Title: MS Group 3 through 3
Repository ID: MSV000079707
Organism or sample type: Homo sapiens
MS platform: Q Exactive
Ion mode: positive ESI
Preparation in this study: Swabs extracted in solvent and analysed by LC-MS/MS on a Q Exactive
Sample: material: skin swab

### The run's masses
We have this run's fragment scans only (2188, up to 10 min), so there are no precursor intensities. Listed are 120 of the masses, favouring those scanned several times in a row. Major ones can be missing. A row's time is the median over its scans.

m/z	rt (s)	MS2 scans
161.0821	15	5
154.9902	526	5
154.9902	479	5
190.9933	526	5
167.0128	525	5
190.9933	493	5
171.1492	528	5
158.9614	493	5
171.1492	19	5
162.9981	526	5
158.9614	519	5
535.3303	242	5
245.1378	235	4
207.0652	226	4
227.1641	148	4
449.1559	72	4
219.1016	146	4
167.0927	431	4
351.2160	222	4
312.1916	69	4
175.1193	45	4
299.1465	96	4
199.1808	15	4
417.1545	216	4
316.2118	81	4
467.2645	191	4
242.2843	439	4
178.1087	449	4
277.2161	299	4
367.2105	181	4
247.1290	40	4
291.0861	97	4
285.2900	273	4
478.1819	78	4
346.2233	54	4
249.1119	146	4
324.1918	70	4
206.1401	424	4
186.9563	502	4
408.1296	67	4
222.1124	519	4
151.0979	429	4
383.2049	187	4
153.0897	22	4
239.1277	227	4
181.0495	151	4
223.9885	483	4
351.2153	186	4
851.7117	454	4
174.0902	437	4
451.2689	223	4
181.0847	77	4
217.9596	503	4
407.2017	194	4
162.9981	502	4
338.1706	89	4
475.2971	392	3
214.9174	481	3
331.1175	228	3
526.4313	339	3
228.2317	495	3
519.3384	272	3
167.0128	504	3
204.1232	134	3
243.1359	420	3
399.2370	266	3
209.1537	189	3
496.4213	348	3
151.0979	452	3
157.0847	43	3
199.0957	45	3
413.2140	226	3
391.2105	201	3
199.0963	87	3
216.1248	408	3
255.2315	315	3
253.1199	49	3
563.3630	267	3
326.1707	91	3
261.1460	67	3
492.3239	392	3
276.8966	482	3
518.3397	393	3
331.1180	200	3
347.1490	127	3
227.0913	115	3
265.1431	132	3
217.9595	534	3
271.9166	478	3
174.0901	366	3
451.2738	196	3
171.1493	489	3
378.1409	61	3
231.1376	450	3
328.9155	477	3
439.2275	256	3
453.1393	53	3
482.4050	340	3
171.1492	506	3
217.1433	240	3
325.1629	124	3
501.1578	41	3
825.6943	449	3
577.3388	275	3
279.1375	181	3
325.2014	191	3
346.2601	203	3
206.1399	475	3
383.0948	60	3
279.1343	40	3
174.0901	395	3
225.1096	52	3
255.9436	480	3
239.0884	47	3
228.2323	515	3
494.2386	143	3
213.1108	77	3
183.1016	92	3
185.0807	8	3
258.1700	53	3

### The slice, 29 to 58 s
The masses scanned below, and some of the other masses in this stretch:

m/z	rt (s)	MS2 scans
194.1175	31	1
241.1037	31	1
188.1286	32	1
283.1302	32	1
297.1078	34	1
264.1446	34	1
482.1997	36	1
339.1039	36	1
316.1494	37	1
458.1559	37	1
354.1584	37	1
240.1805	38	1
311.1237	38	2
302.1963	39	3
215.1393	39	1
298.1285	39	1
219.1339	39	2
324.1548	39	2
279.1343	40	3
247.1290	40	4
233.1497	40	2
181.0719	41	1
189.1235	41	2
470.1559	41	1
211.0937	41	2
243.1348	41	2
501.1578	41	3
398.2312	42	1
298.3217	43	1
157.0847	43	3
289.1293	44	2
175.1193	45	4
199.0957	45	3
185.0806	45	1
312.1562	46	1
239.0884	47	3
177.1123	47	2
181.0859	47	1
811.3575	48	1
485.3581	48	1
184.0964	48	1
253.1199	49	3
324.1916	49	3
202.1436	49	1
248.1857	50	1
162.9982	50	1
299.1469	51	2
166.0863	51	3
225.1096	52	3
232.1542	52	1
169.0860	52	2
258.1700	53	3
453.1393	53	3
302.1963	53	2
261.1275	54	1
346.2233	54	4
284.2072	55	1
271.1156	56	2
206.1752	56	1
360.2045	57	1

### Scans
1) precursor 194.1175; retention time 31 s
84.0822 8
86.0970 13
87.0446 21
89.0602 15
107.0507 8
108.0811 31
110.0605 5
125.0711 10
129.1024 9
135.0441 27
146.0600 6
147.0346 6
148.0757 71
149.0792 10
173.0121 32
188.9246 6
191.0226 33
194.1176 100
C11H16NO2+; most likely C11H15NO2 as [M+H]+. No structure assigned. This scan alone may not settle the call. (p = 0.78).
Peak formulas, by exact mass: 194.1176 = C11H16NO2+ (precursor); 148.0757 = C9H10NO+ (C2H6O lost); 146.0600 = C9H8NO+; 135.0441 = C8H7O2+ (C3H9N lost); 110.0605 = C6H8NO+ (C5H8O lost); 108.0811 = C7H10N+ (C4H6O2 lost); 87.0446 = C4H7O2+; 86.0970 = C5H12N+

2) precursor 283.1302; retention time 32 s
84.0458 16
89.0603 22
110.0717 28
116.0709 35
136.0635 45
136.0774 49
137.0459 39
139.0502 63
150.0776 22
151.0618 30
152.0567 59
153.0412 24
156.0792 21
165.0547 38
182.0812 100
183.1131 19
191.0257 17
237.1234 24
C13H19N2O5+; most likely C13H18N2O5 as [M+H]+. No structure assigned. (p = 0.73).
Peak formulas, by exact mass: 237.1234 = C12H17N2O3+ (CH2O2 lost); 183.1131 = C9H15N2O2+; 182.0812 = C9H12NO3+; 165.0547 = C9H9O3+; 153.0412 = C7H7NO3+•; 139.0502 = C6H7N2O2+; 136.0635 = C7H8N2O+•; 116.0709 = C5H10NO2+; 89.0603 = C4H9O2+

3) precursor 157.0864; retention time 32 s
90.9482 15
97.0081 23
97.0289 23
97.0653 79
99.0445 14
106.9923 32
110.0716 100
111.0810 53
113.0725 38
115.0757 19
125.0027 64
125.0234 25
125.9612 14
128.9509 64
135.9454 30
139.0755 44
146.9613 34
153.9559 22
C8H13O3+; most likely C8H12O3 as [M+H]+. No structure assigned.

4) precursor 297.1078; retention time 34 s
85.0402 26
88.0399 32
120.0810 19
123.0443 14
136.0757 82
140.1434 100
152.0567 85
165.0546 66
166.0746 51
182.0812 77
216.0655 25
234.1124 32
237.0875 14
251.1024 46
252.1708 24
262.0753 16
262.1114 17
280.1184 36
Best ion formula, uncertain: C13H17N2O6+. This scan alone may not settle the call. (p = 0.89).
Peak formulas, by exact mass: 251.1024 = C12H15N2O4+ (CH2O2 lost); 237.0875 = C11H13N2O4+ (C2H4O2 lost); 216.0655 = C12H10NO3+; 182.0812 = C9H12NO3+; 166.0746 = C8H10N2O2+•; 165.0546 = C9H9O3+; 136.0757 = C8H10NO+; 123.0443 = C7H7O2+; 120.0810 = C8H10N+; 88.0399 = C3H6NO2+; 85.0402 = C3H5N2O+

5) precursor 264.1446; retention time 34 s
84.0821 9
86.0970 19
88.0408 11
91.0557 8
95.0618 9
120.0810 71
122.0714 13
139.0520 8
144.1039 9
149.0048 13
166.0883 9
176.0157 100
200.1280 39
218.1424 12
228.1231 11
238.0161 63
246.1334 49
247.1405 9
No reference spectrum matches. No confident formula. Neutral losses: H2O to 246.1334, 2 H2O to 228.1231, CH2O2 + H2O to 200.1280. Small ions: 122.0714 C6H8N3+, 86.0970 C5H12N+. Possible markers: 86.0970 (leucine or isoleucine immonium).

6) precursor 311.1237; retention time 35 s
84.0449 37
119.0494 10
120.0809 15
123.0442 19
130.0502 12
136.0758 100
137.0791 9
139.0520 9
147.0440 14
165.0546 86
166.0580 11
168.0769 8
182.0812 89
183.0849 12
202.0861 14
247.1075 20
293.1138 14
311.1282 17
Likely Glutamyltyrosine, NC(CCC(=O)NC(Cc1ccc(O)cc1)C(=O)O)C(=O)O (C14H18N2O6, [M+H]+). (p = 0.86). Likely class: Carboxylic acids and derivatives.
Peak formulas, by exact mass: 293.1138 = C14H17N2O5+ (H2O lost); 247.1075 = C13H15N2O3+ (CH2O2 + H2O lost); 202.0861 = C12H12NO2+; 182.0812 = C9H12NO3+; 165.0546 = C9H9O3+; 147.0440 = C9H7O2+; 136.0758 = C8H10NO+ tyrosine immonium; 130.0502 = C5H8NO3+; 123.0442 = C7H7O2+; 120.0809 = C8H10N+ phenylalanine immonium; 119.0494 = C8H7O+; 84.0449 = C4H6NO+
Possible structures for C14H18N2O6 [M+H]+ (probability): Glutamyltyrosine, NC(CCC(=O)NC(Cc1ccc(O)cc1)C(=O)O)C(=O)O 86%; none of these 14%

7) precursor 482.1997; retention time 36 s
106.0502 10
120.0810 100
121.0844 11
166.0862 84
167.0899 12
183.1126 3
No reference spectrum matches. No confident formula. Small ions: 120.0810 C8H10N+, 106.0502 C3H8NO3+. Possible markers: 120.0810 (phenylalanine immonium).

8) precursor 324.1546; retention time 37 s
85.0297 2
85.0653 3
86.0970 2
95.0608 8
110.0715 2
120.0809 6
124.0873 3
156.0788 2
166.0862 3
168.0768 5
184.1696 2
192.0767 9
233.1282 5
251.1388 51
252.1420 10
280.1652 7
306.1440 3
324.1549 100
Best ion formula, uncertain: C15H22N3O5+. This ion alone may not settle the call. (p = 0.57).
Peak formulas, by exact mass: 324.1549 = C15H22N3O5+ (precursor); 306.1440 = C15H20N3O4+ (H2O lost); 280.1652 = C14H22N3O3+ (CO2 lost); 251.1388 = C13H19N2O3+ (C2H3NO2 lost); 233.1282 = C13H17N2O2+ (C2H5NO3 lost); 192.0767 = C9H10N3O2+; 168.0768 = C7H10N3O2+; 166.0862 = C9H12NO2+; 124.0873 = C6H10N3+; 120.0809 = C8H10N+; 110.0715 = C5H8N3+; 95.0608 = C5H7N2+; 86.0970 = C5H12N+; 85.0653 = C5H9O+

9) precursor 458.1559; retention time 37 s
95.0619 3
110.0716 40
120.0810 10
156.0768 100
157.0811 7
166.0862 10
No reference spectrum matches. No confident formula. Small ions: 156.0768 C6H10N3O2+, 120.0810 C8H10N+.

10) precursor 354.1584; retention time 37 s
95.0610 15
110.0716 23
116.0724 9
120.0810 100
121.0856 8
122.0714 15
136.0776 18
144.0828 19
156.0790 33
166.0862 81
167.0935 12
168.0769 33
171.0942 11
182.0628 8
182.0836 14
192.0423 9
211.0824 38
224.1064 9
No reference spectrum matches. No confident formula. Small ions: 168.0769 C7H10N3O2+, 122.0714 C6H8N3+, 120.0810 C8H10N+, 95.0610 C5H7N2+. Possible markers: 120.0810 (phenylalanine immonium).

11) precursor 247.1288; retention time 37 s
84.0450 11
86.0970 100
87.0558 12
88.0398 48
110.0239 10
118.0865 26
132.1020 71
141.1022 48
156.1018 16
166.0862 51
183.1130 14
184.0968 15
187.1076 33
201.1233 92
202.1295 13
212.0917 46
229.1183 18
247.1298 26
C10H19N2O5+; most likely C10H18N2O5 as [M+H]+. No structure assigned. (p = 0.98). Likely class: Carboxylic acids and derivatives.
Peak formulas, by exact mass: 247.1298 = C10H19N2O5+ (precursor); 229.1183 = C10H17N2O4+ (H2O lost); 212.0917 = C10H14NO4+ (H2O + NH3 lost); 201.1233 = C9H17N2O3+ (CH2O2 lost); 187.1076 = C8H15N2O3+ (C2H4O2 lost); 184.0968 = C9H14NO3+ (CH5NO2 lost); 183.1130 = C9H15N2O2+ (CH2O2 + H2O lost); 166.0862 = C9H12NO2+; 156.1018 = C8H14NO2+ (C2H5NO3 lost); 141.1022 = C7H13N2O+; 132.1020 = C6H14NO2+; 118.0865 = C5H12NO2+; 110.0239 = C5H4NO2+; 88.0398 = C3H6NO2+; 87.0558 = C3H7N2O+; 86.0970 = C5H12N+; 84.0450 = C4H6NO+

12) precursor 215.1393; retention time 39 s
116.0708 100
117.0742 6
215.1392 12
Best ion formula, uncertain: C10H19N2O3+. (p = 0.65).
Peak formulas, by exact mass: 215.1392 = C10H19N2O3+ (precursor); 116.0708 = C5H10NO2+ (C5H9NO lost)

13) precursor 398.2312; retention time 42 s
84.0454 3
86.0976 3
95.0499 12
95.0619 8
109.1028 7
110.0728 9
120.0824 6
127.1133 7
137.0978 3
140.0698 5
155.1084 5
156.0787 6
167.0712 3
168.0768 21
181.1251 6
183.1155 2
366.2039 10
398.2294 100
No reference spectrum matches. No confident formula. Small ions: 168.0768 C7H10N3O2+, 167.0712 C9H11O3+, 95.0499 C6H7O+.

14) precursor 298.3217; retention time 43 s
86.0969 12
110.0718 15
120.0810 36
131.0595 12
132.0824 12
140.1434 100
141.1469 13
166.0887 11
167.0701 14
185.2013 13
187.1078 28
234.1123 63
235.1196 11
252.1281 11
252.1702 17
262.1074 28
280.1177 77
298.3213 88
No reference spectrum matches. No confident formula. Small ions: 140.1434 C9H18N+, 86.0969 C5H12N+.

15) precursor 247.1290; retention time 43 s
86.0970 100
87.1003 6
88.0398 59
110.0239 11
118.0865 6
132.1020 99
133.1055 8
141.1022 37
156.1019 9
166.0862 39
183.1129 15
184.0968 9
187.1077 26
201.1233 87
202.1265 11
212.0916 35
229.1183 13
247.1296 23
C10H19N2O5+; most likely C10H18N2O5 as [M+H]+. No structure assigned. (p = 0.99). Likely class: Carboxylic acids and derivatives.
Peak formulas, by exact mass: 247.1296 = C10H19N2O5+ (precursor); 229.1183 = C10H17N2O4+ (H2O lost); 212.0916 = C10H14NO4+ (H2O + NH3 lost); 201.1233 = C9H17N2O3+ (CH2O2 lost); 187.1077 = C8H15N2O3+ (C2H4O2 lost); 184.0968 = C9H14NO3+ (CH5NO2 lost); 183.1129 = C9H15N2O2+ (CH2O2 + H2O lost); 166.0862 = C9H12NO2+; 156.1019 = C8H14NO2+ (C2H5NO3 lost); 141.1022 = C7H13N2O+; 132.1020 = C6H14NO2+; 118.0865 = C5H12NO2+; 110.0239 = C5H4NO2+; 88.0398 = C3H6NO2+; 86.0970 = C5H12N+

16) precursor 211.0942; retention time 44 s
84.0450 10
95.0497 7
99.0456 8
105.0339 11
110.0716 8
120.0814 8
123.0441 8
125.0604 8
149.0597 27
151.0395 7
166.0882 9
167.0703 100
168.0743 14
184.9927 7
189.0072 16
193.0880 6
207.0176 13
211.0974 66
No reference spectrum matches. No confident formula. Small ions: 120.0814 C8H10N+.

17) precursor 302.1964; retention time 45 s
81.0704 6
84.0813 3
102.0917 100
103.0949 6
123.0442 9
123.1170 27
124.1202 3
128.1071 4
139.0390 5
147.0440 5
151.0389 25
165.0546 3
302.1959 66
Likely CC1(C)CC(OC(=O)CCC(=O)O)CC(C)(C)N1CCO (C15H27NO5, [M+H]+). (p = 0.71).
Peak formulas, by exact mass: 302.1959 = C15H28NO5+ (precursor); 151.0389 = C8H7O3+; 147.0440 = C9H7O2+; 139.0390 = C7H7O3+; 128.1071 = C7H14NO+; 123.1170 = C9H15+; 123.0442 = C7H7O2+; 102.0917 = C5H12NO+; 81.0704 = C6H9+
Possible structures for C15H27NO5 [M+H]+ (probability): CC1(C)CC(OC(=O)CCC(=O)O)CC(C)(C)N1CCO 71%; none of these 29%

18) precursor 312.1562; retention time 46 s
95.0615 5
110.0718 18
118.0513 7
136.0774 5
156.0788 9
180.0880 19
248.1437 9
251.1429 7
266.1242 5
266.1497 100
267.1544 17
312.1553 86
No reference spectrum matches. Ranked ion formulas (unconfirmed): C14H22N3O5+ 0.11.

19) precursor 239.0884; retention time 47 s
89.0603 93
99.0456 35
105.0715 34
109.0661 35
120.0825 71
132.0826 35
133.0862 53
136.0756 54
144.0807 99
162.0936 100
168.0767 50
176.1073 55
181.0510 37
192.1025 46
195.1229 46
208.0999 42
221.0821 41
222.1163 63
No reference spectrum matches. No confident formula. Small ions: 168.0767 C7H10N3O2+, 144.0807 C10H10N+, 136.0756 C8H10NO+, 133.0862 C6H13O3+, 89.0603 C4H9O2+. Possible markers: 136.0756 (tyrosine immonium), 133.0862 (polyethylene glycol unit), 89.0603 (polyethylene glycol unit).

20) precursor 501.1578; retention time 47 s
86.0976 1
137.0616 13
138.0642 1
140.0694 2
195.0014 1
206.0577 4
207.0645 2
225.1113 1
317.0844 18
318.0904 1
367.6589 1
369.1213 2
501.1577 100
[M+Na]+ of C20H30O13; a weak lead is Kelampayoside A, COc1cc(OC2OC(COC3OCC(O)(CO)C3O)C(O)C(O)C2O)cc(OC)c1OC or something close to it. This scan alone may not settle the call. (p = 0.62).
Peak formulas, by exact mass: 501.1577 = C20H30NaO13+ (precursor); 317.0844 = C11H18NaO9+; 225.1113 = C12H17O4+; 207.0645 = C11H11O4+; 206.0577 = C11H10O4+•
Possible structures for C20H30O13 [M+Na]+ (probability): Kelampayoside A, COc1cc(OC2OC(COC3OCC(O)(CO)C3O)C(O)C(O)C2O)cc(OC)c1OC 13%; COc1cc(OC2OC(COC3OCC(O)C(O)C3O)C(O)C(O)C2O)cc(OC)c1OC 4%; none of these 83%

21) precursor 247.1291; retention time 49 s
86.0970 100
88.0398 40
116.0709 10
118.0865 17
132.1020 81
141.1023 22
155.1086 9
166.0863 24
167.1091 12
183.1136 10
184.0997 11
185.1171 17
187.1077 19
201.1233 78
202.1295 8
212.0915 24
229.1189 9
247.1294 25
C10H19N2O5+; most likely C10H18N2O5 as [M+H]+. No structure assigned. (p = 1.00). Likely class: Carboxylic acids and derivatives.
Peak formulas, by exact mass: 247.1294 = C10H19N2O5+ (precursor); 229.1189 = C10H17N2O4+ (H2O lost); 212.0915 = C10H14NO4+ (H2O + NH3 lost); 201.1233 = C9H17N2O3+ (CH2O2 lost); 187.1077 = C8H15N2O3+ (C2H4O2 lost); 183.1136 = C9H15N2O2+ (CH2O2 + H2O lost); 166.0863 = C9H12NO2+; 141.1023 = C7H13N2O+; 132.1020 = C6H14NO2+; 118.0865 = C5H12NO2+; 116.0709 = C5H10NO2+; 88.0398 = C3H6NO2+; 86.0970 = C5H12N+

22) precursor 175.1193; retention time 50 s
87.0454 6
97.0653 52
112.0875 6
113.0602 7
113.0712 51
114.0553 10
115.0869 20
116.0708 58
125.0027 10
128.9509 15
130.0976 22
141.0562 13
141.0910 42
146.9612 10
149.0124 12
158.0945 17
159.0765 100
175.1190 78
C6H15N4O2+; most likely C6H14N4O2 as [M+H]+. No structure assigned.

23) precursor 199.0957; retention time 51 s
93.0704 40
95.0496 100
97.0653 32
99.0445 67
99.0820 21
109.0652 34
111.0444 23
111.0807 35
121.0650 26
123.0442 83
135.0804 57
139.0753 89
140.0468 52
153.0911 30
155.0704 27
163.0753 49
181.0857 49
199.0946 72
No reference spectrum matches. No confident formula. Neutral losses: H2O to 181.0857, 2 H2O to 163.0753, CH2O2 to 153.0911, C2H4O2 to 139.0753. Small ions: 155.0704 C8H11O3+, 123.0442 C7H7O2+, 121.0650 C8H9O+, 111.0807 C7H11O+, 111.0444 C6H7O2+, 109.0652 C7H9O+, 99.0445 C5H7O2+, 97.0653 C6H9O+, 95.0496 C6H7O+, 93.0704 C7H9+.

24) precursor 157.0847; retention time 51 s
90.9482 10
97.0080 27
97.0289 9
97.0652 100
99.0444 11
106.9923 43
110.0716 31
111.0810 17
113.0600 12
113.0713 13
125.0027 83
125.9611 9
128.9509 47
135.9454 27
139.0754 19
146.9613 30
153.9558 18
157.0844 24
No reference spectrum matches. No confident formula. Neutral losses: H2O to 139.0754. Small ions: 113.0713 C5H9N2O+, 113.0600 C6H9O2+, 111.0810 C7H11O+, 99.0444 C5H7O2+, 97.0652 C6H9O+, 97.0289 C5H5O2+.

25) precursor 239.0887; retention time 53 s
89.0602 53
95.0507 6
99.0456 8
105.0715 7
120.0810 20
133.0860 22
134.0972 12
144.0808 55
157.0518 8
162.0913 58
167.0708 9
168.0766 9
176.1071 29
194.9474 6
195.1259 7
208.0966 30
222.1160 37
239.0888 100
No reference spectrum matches. No confident formula. Small ions: 168.0766 C7H10N3O2+, 167.0708 C9H11O3+, 144.0808 C10H10N+, 133.0860 C6H13O3+, 120.0810 C8H10N+, 89.0602 C4H9O2+. Possible markers: 133.0860 (polyethylene glycol unit), 120.0810 (phenylalanine immonium), 89.0602 (polyethylene glycol unit).

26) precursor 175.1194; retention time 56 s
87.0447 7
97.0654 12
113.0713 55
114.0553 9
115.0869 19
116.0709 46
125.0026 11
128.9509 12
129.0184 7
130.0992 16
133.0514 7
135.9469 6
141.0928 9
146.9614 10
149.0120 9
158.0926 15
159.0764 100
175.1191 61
Ion formula C6H15N4O2+; adduct and structure open.

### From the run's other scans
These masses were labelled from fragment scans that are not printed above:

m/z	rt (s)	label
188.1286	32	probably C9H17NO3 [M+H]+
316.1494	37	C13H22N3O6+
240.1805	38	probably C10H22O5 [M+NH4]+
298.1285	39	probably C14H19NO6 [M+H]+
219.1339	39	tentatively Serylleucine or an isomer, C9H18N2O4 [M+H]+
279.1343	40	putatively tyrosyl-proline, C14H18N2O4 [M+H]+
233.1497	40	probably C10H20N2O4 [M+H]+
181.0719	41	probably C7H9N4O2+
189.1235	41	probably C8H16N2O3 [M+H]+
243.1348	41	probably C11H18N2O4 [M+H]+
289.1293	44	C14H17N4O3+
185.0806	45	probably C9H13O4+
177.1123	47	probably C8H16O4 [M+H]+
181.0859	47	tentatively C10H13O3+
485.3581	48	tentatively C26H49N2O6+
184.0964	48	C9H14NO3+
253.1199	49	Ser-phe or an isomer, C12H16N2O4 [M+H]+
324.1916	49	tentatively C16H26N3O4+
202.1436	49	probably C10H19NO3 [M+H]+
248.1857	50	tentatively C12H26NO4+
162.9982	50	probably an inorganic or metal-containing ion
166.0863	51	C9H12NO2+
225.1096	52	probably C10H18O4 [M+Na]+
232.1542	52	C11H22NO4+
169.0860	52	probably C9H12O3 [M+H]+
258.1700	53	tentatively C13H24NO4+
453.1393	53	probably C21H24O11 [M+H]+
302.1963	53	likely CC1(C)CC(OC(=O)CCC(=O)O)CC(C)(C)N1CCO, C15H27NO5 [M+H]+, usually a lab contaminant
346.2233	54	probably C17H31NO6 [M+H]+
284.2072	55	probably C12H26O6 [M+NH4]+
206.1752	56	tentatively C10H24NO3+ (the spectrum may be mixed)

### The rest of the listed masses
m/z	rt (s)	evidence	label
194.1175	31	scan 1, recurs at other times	probably C11H15NO2 [M+H]+ (perhaps background, or a peak's tail)
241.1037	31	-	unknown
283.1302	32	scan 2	probably C13H18N2O5 [M+H]+
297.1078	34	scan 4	tentatively C13H17N2O6+
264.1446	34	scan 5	unknown
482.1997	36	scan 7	unknown
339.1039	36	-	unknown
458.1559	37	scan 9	unknown
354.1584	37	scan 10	unknown
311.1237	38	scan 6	likely Glutamyltyrosine, C14H18N2O6 [M+H]+
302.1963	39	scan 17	likely CC1(C)CC(OC(=O)CCC(=O)O)CC(C)(C)N1CCO, C15H27NO5 [M+H]+, usually a lab contaminant
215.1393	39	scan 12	tentatively C10H19N2O3+
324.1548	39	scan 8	tentatively C15H22N3O5+
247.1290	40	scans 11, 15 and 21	probably C10H18N2O5 [M+H]+
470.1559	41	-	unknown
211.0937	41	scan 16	unknown
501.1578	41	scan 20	tentatively Kelampayoside A or an isomer, C20H30O13 [M+Na]+
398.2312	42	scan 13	unknown
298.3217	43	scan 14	unknown
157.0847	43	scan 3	probably C8H12O3 [M+H]+
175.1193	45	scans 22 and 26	probably C6H14N4O2 [M+H]+
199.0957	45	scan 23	unknown
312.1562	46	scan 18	unknown
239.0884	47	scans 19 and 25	unknown
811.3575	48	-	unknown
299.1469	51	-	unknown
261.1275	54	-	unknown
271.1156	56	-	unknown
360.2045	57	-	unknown